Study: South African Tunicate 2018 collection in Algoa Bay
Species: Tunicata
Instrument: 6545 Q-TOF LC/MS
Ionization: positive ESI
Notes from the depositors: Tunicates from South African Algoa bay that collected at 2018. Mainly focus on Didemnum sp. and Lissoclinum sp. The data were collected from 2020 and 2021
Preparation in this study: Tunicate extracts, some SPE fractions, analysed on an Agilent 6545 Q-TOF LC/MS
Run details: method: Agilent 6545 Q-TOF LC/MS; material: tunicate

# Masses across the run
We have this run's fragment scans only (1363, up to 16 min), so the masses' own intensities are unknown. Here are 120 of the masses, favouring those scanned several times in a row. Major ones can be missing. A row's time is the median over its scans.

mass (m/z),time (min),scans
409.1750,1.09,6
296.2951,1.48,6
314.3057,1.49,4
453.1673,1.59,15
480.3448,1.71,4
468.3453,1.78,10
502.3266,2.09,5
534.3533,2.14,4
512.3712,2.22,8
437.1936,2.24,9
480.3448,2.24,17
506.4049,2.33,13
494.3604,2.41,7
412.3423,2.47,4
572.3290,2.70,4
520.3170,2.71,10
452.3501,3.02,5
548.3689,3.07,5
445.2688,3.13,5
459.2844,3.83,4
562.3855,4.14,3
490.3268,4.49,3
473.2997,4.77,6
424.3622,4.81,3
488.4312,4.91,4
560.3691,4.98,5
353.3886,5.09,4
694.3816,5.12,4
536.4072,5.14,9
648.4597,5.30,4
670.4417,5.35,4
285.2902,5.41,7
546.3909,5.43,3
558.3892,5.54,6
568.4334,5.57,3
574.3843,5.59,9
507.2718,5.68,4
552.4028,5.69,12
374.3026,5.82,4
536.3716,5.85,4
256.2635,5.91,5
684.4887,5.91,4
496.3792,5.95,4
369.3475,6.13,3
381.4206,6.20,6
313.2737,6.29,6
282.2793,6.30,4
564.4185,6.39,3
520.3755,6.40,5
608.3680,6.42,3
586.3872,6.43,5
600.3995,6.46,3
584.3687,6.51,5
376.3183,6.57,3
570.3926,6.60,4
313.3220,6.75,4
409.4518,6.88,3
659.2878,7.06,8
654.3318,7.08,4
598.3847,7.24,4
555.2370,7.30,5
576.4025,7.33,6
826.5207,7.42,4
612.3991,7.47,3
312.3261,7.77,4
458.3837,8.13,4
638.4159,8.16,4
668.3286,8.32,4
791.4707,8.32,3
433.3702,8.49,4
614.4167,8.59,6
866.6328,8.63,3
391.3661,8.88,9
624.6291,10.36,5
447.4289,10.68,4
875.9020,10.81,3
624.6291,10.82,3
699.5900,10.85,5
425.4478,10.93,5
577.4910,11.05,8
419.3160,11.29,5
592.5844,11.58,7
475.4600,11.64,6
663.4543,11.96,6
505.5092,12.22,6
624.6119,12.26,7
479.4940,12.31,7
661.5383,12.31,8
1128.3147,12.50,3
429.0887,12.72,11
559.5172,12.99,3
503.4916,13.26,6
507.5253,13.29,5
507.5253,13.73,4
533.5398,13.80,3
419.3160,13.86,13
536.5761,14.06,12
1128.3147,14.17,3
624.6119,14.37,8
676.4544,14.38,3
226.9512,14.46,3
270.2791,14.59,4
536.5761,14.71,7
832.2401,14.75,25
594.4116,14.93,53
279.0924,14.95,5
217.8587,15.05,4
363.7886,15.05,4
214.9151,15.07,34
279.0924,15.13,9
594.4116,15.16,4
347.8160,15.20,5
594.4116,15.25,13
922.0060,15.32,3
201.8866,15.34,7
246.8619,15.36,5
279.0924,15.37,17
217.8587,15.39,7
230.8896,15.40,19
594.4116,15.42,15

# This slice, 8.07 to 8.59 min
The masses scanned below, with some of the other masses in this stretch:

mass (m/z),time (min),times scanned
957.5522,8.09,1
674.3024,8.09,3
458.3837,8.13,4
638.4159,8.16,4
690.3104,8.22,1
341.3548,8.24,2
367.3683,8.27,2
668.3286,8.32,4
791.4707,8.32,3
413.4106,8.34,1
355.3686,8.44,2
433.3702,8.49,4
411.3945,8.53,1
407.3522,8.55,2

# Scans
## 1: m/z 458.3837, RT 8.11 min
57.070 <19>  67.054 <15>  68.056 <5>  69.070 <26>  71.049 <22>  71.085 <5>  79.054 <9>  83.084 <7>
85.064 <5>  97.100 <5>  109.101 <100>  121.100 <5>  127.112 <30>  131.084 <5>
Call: Ion C26H52NO5+, likely [M+NH4]+ of C26H48O5; structure open.
Assigned peaks: 57.070 C4H9+ | 67.054 C5H7+ | 69.070 C5H9+ | 71.049 C4H7O+ | 71.085 C5H11+ | 79.054 C6H7+ | 83.084 C6H11+ | 85.064 C5H9O+ | 109.101 C8H13+ | 121.100 C9H13+ | 127.112 C8H15O+

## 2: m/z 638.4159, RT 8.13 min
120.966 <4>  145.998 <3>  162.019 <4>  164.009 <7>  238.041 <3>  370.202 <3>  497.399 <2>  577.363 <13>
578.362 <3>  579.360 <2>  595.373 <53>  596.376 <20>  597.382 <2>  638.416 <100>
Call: Likely the lipid PE O-28:3 (C33H62NO7P, [M+Na]+). A better scan would help confirm this.
Assigned peaks: 145.998 C2H6NNaO3P+ | 164.009 C2H8NNaO4P+ | 577.363 C31H55NaO6P+ loss of C2H7NO | 595.373 C31H57NaO7P+ loss of C2H5N | 638.416 C33H62NNaO7P+ (precursor)

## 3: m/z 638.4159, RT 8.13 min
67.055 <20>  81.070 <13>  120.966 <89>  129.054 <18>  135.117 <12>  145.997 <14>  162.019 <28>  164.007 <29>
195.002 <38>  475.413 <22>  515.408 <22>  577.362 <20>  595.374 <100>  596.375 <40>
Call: Ion C33H62NNaO7P+, likely [M+Na]+ of C33H62NO7P; structure open.
Assigned peaks: 67.055 C5H7+ | 81.070 C6H9+ | 129.054 C6H9O3+ | 135.117 C10H15+ | 145.997 C2H6NNaO3P+ | 164.007 C2H8NNaO4P+ | 195.002 C3H9NaO6P+ | 515.408 C31H56NaO4+ | 577.362 C31H55NaO6P+ loss of C2H7NO | 595.374 C31H57NaO7P+ loss of C2H5N

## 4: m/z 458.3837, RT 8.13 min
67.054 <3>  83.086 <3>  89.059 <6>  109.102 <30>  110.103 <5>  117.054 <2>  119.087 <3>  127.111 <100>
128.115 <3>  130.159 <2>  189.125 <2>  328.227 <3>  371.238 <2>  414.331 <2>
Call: Ion C26H52NO5+, likely [M+NH4]+ of C26H48O5; structure open.
Assigned peaks: 109.102 C8H13+ | 127.111 C8H15O+

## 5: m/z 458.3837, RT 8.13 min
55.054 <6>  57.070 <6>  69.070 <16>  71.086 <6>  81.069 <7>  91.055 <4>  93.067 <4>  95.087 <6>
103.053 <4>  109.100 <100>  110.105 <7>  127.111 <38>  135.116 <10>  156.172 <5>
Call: Ion C26H52NO5+, likely [M+NH4]+ of C26H48O5; structure open.
Assigned peaks: 55.054 C4H7+ | 57.070 C4H9+ | 69.070 C5H9+ | 71.086 C5H11+ | 81.069 C6H9+ | 103.053 C8H7+ | 109.100 C8H13+ | 127.111 C8H15O+ | 135.116 C10H15+

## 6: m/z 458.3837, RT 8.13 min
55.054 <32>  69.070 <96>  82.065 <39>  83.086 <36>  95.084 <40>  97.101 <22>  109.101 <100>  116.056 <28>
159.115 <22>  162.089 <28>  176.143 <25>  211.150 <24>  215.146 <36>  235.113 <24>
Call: Tentative composition C26H52NO5+. A better scan would help confirm this.
Assigned peaks: 55.054 C4H7+ | 69.070 C5H9+ | 82.065 C5H8N+ | 83.086 C6H11+ | 97.101 C7H13+ | 109.101 C8H13+ | 176.143 C12H18N+

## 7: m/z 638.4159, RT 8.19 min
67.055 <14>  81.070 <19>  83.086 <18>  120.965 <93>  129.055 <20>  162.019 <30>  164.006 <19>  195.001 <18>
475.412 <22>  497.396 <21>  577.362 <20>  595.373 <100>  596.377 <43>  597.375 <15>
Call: Ion C33H62NNaO7P+, likely [M+Na]+ of C33H62NO7P; structure open.
Assigned peaks: 67.055 C5H7+ | 81.070 C6H9+ | 83.086 C6H11+ | 129.055 C6H9O3+ | 195.001 C3H9NaO6P+ | 577.362 C31H55NaO6P+ loss of C2H7NO | 595.373 C31H57NaO7P+ loss of C2H5N

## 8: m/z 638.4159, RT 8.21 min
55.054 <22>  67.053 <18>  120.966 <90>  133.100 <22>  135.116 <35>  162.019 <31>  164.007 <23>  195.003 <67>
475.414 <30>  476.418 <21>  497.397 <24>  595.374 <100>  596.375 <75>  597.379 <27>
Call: Ion C33H62NNaO7P+, likely [M+Na]+ of C33H62NO7P; structure open. Class: Glycerophospholipids.
Assigned peaks: 55.054 C4H7+ | 135.116 C10H15+ | 164.007 C2H8NNaO4P+ | 195.003 C3H9NaO6P+ | 475.414 C31H55O3+ | 595.374 C31H57NaO7P+ loss of C2H5N

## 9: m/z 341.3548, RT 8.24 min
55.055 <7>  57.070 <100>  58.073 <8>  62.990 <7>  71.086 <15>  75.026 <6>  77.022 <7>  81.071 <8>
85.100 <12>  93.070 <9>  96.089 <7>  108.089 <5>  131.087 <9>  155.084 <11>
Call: Ion C21H45N2O+, likely [M+H]+ of C21H44N2O; structure open. A better scan would help confirm this.
Assigned peaks: 55.055 C4H7+ | 57.070 C4H9+ | 71.086 C5H11+ | 81.071 C6H9+ | 85.100 C6H13+ | 93.070 C7H9+
Possible structures for C21H44N2O [M+H]+ (probability): 0.44 1-dodecyl-3-octylurea, CCCCCCCCCCCCNC(=O)NCCCCCCCC | 0.56 not listed

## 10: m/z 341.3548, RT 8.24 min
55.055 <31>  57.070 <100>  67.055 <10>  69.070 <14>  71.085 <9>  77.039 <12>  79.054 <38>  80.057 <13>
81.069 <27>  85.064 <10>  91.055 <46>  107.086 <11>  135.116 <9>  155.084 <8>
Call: Tentative composition C21H45N2O+. A better scan would help confirm this.
Assigned peaks: 55.055 C4H7+ | 57.070 C4H9+ | 67.055 C5H7+ | 69.070 C5H9+ | 71.085 C5H11+ | 77.039 C6H5+ | 79.054 C6H7+ | 81.069 C6H9+ | 85.064 C5H9O+ | 107.086 C8H11+ | 135.116 C10H15+
Possible structures for C21H44N2O [M+H]+ (probability): 0.34 1-dodecyl-3-octylurea, CCCCCCCCCCCCNC(=O)NCCCCCCCC | 0.66 not listed

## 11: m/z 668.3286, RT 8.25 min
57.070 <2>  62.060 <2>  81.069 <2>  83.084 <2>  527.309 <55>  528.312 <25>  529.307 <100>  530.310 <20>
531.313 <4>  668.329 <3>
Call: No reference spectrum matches. Candidate ion formulas, none certain: C33H50NO13+, score 0.32. Neutral losses: C2H8NO4P to 527.309.

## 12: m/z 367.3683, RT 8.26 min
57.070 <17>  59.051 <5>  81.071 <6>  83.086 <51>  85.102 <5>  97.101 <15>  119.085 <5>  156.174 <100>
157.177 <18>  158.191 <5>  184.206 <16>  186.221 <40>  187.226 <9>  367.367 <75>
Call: Ion C23H47N2O+, likely [M+H]+ of C23H46N2O; structure open.
Assigned peaks: 57.070 C4H9+ | 83.086 C6H11+ | 85.102 C6H13+ | 97.101 C7H13+ | 119.085 C9H11+ | 156.174 C10H22N+ | 184.206 C12H26N+ | 186.221 C12H28N+ | 367.367 C23H47N2O+ (precursor)

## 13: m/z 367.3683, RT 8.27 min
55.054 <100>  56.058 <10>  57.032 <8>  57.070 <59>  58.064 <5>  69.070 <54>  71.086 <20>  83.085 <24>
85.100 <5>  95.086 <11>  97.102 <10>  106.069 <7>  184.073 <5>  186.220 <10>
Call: Tentative composition C23H47N2O+.
Assigned peaks: 55.054 C4H7+ | 57.032 C3H5O+ | 57.070 C4H9+ | 58.064 C3H8N+ | 69.070 C5H9+ | 71.086 C5H11+ | 83.085 C6H11+ | 95.086 C7H11+

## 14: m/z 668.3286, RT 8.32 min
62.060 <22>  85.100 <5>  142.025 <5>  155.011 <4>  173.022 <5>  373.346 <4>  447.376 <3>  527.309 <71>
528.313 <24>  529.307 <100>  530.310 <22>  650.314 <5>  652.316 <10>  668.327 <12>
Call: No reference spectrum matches. No formula scored well. Neutral losses: C2H8NO4P to 527.309. Fragments with one fitting formula: 62.060 C2H8NO+.

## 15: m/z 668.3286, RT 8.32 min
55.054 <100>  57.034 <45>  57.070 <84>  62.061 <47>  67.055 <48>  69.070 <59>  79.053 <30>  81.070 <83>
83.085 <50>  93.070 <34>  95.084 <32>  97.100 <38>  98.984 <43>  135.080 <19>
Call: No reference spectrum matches. Candidate ion formulas, none certain: C33H50NO13+, score 0.27. Fragments with one fitting formula: 97.100 C7H13+, 93.070 C7H9+, 83.085 C6H11+, 81.070 C6H9+, 79.053 C6H7+, 69.070 C5H9+, 67.055 C5H7+, 57.070 C4H9+, 57.034 C3H5O+, 55.054 C4H7+.

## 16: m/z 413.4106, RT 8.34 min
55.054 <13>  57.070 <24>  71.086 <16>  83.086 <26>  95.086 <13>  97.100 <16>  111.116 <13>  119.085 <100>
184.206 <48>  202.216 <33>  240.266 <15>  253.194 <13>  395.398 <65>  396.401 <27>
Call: Ion C25H53N2O2+, likely [M+H]+ of C25H52N2O2; structure open.
Assigned peaks: 55.054 C4H7+ | 57.070 C4H9+ | 71.086 C5H11+ | 83.086 C6H11+ | 95.086 C7H11+ | 97.100 C7H13+ | 111.116 C8H15+ | 119.085 C9H11+ | 184.206 C12H26N+ | 202.216 C12H28NO+ | 240.266 C16H34N+ | 395.398 C25H51N2O+ loss of H2O

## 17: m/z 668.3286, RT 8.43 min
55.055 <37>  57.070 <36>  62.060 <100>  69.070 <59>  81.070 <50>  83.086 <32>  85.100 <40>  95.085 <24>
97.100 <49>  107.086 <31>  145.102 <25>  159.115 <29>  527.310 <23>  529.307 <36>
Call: Tentative composition C33H50NO13+.
Assigned peaks: 55.055 C4H7+ | 57.070 C4H9+ | 62.060 C2H8NO+ | 69.070 C5H9+ | 81.070 C6H9+ | 83.086 C6H11+ | 85.100 C6H13+ | 95.085 C7H11+ | 97.100 C7H13+ | 107.086 C8H11+ | 159.115 C12H15+ | 527.310 C27H45NO9+•

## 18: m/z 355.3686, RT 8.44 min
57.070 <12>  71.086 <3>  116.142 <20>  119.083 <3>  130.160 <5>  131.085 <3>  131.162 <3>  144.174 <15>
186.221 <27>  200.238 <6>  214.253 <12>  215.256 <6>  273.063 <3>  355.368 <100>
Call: Tentative composition C22H47N2O+.
Assigned peaks: 57.070 C4H9+ | 71.086 C5H11+ | 116.142 C7H18N+ | 130.160 C8H20N+ | 144.174 C9H22N+ | 186.221 C12H28N+ | 214.253 C14H32N+ | 355.368 C22H47N2O+ (precursor)
Possible structures for C22H46N2O [M+H]+ (probability): 0.14 1-dodecyl-3-nonylurea, CCCCCCCCCCCCNC(=O)NCCCCCCCCC | 0.04 henicosylurea, CCCCCCCCCCCCCCCCCCCCCNC(N)=O | 0.82 not listed

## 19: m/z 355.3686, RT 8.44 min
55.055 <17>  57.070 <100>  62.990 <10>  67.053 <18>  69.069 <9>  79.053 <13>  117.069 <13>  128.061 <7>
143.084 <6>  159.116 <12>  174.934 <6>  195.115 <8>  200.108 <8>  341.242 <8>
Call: Ion C22H47N2O+, likely [M+H]+ of C22H46N2O; structure open. A better scan would help confirm this.
Assigned peaks: 55.055 C4H7+ | 57.070 C4H9+ | 67.053 C5H7+ | 69.069 C5H9+ | 79.053 C6H7+

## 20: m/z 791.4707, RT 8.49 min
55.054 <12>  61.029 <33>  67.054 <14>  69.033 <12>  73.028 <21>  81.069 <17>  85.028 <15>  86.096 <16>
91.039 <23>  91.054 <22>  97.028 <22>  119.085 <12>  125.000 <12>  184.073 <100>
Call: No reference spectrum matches. No formula scored well. Fragments with one fitting formula: 119.085 C9H11+, 91.054 C7H7+, 91.039 C3H7O3+, 86.096 C5H12N+, 85.028 C4H5O2+, 81.069 C6H9+, 73.028 C3H5O2+, 67.054 C5H7+, 61.029 C2H5O2+, 55.054 C4H7+. Often a marker: 91.054 (benzyl or tropylium); isomers are possible.

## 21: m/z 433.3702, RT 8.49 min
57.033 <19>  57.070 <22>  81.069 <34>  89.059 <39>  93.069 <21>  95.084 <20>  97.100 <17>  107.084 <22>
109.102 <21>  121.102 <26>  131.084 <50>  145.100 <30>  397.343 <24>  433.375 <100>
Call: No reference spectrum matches. No formula scored well. Fragments with one fitting formula: 145.100 C11H13+, 121.102 C9H13+, 109.102 C8H13+, 107.084 C8H11+, 97.100 C7H13+, 93.069 C7H9+, 89.059 C4H9O2+, 57.070 C4H9+, 57.033 C3H5O+. Often a marker: 89.059 (polyethylene glycol unit); isomers are possible.

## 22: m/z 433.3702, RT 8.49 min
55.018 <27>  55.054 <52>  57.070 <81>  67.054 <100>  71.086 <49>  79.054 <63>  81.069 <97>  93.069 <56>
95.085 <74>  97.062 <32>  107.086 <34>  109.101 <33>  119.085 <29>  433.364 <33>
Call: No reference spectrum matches. No formula scored well. Fragments with one fitting formula: 119.085 C9H11+, 109.101 C8H13+, 107.086 C8H11+, 95.085 C7H11+, 93.069 C7H9+, 81.069 C6H9+, 79.054 C6H7+, 71.086 C5H11+, 67.054 C5H7+, 57.070 C4H9+, 55.054 C4H7+, 55.018 C3H3O+.

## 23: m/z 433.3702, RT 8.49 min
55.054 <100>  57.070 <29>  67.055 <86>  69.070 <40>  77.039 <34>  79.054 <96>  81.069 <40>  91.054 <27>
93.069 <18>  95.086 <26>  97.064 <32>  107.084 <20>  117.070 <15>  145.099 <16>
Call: Ion C28H49O3+; neutral C28H48O3, RDBE 5; structure open.
Assigned peaks: 55.054 C4H7+ | 57.070 C4H9+ | 67.055 C5H7+ | 69.070 C5H9+ | 77.039 C6H5+ | 79.054 C6H7+ | 81.069 C6H9+ | 91.054 C7H7+ | 93.069 C7H9+ | 95.086 C7H11+ | 97.064 C6H9O+ | 107.084 C8H11+ | 117.070 C9H9+

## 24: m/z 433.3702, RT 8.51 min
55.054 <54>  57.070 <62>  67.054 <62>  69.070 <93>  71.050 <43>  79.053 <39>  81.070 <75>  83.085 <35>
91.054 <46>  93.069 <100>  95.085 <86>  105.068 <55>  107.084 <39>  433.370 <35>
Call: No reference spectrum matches. No formula scored well. Fragments with one fitting formula: 95.085 C7H11+, 93.069 C7H9+, 91.054 C7H7+, 83.085 C6H11+, 81.070 C6H9+, 79.053 C6H7+, 71.050 C4H7O+, 69.070 C5H9+, 67.054 C5H7+, 57.070 C4H9+, 55.054 C4H7+. Often a marker: 91.054 (benzyl or tropylium); isomers are possible.

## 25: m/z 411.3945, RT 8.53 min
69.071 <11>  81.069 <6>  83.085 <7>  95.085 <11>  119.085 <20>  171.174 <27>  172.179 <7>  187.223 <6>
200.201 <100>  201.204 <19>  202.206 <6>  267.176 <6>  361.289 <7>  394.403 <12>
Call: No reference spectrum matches. Candidate ion formulas, none certain: C25H51N2O2+, score 0.50. Fragments with one fitting formula: 119.085 C9H11+, 95.085 C7H11+, 83.085 C6H11+, 81.069 C6H9+, 69.071 C5H9+.

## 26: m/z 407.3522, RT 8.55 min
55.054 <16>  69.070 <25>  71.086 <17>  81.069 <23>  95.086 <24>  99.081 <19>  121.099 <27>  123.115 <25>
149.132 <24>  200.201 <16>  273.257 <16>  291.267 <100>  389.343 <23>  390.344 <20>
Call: Ion formula C26H47O3+; adduct and structure open.
Assigned peaks: 55.054 C4H7+ | 69.070 C5H9+ | 71.086 C5H11+ | 81.069 C6H9+ | 99.081 C6H11O+ | 149.132 C11H17+ | 273.257 C20H33+ | 291.267 C20H35O+ | 389.343 C26H45O2+ loss of H2O

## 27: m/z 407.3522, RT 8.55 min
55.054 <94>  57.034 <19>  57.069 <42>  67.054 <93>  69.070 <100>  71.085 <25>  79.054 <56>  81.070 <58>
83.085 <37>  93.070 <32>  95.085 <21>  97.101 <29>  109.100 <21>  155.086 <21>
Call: Tentative composition C26H47O3+.
Assigned peaks: 55.054 C4H7+ | 57.034 C3H5O+ | 57.069 C4H9+ | 67.054 C5H7+ | 69.070 C5H9+ | 71.085 C5H11+ | 79.054 C6H7+ | 81.070 C6H9+ | 83.085 C6H11+ | 93.070 C7H9+ | 95.085 C7H11+ | 97.101 C7H13+ | 109.100 C8H13+

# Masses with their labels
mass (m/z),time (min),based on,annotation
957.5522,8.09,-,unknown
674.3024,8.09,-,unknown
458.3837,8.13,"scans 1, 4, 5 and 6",probably C26H48O5 [M+NH4]+
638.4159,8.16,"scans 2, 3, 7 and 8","likely PE O-28:3, C33H62NO7P [M+Na]+"
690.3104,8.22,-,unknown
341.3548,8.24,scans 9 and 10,probably C21H44N2O [M+H]+
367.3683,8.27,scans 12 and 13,probably C23H46N2O [M+H]+
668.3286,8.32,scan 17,tentatively C33H50NO13+
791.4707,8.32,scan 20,unknown
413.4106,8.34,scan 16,probably C25H52N2O2 [M+H]+
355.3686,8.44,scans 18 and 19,probably C22H46N2O [M+H]+
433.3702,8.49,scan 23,C28H49O3+
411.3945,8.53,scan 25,unknown
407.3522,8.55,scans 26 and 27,C26H47O3+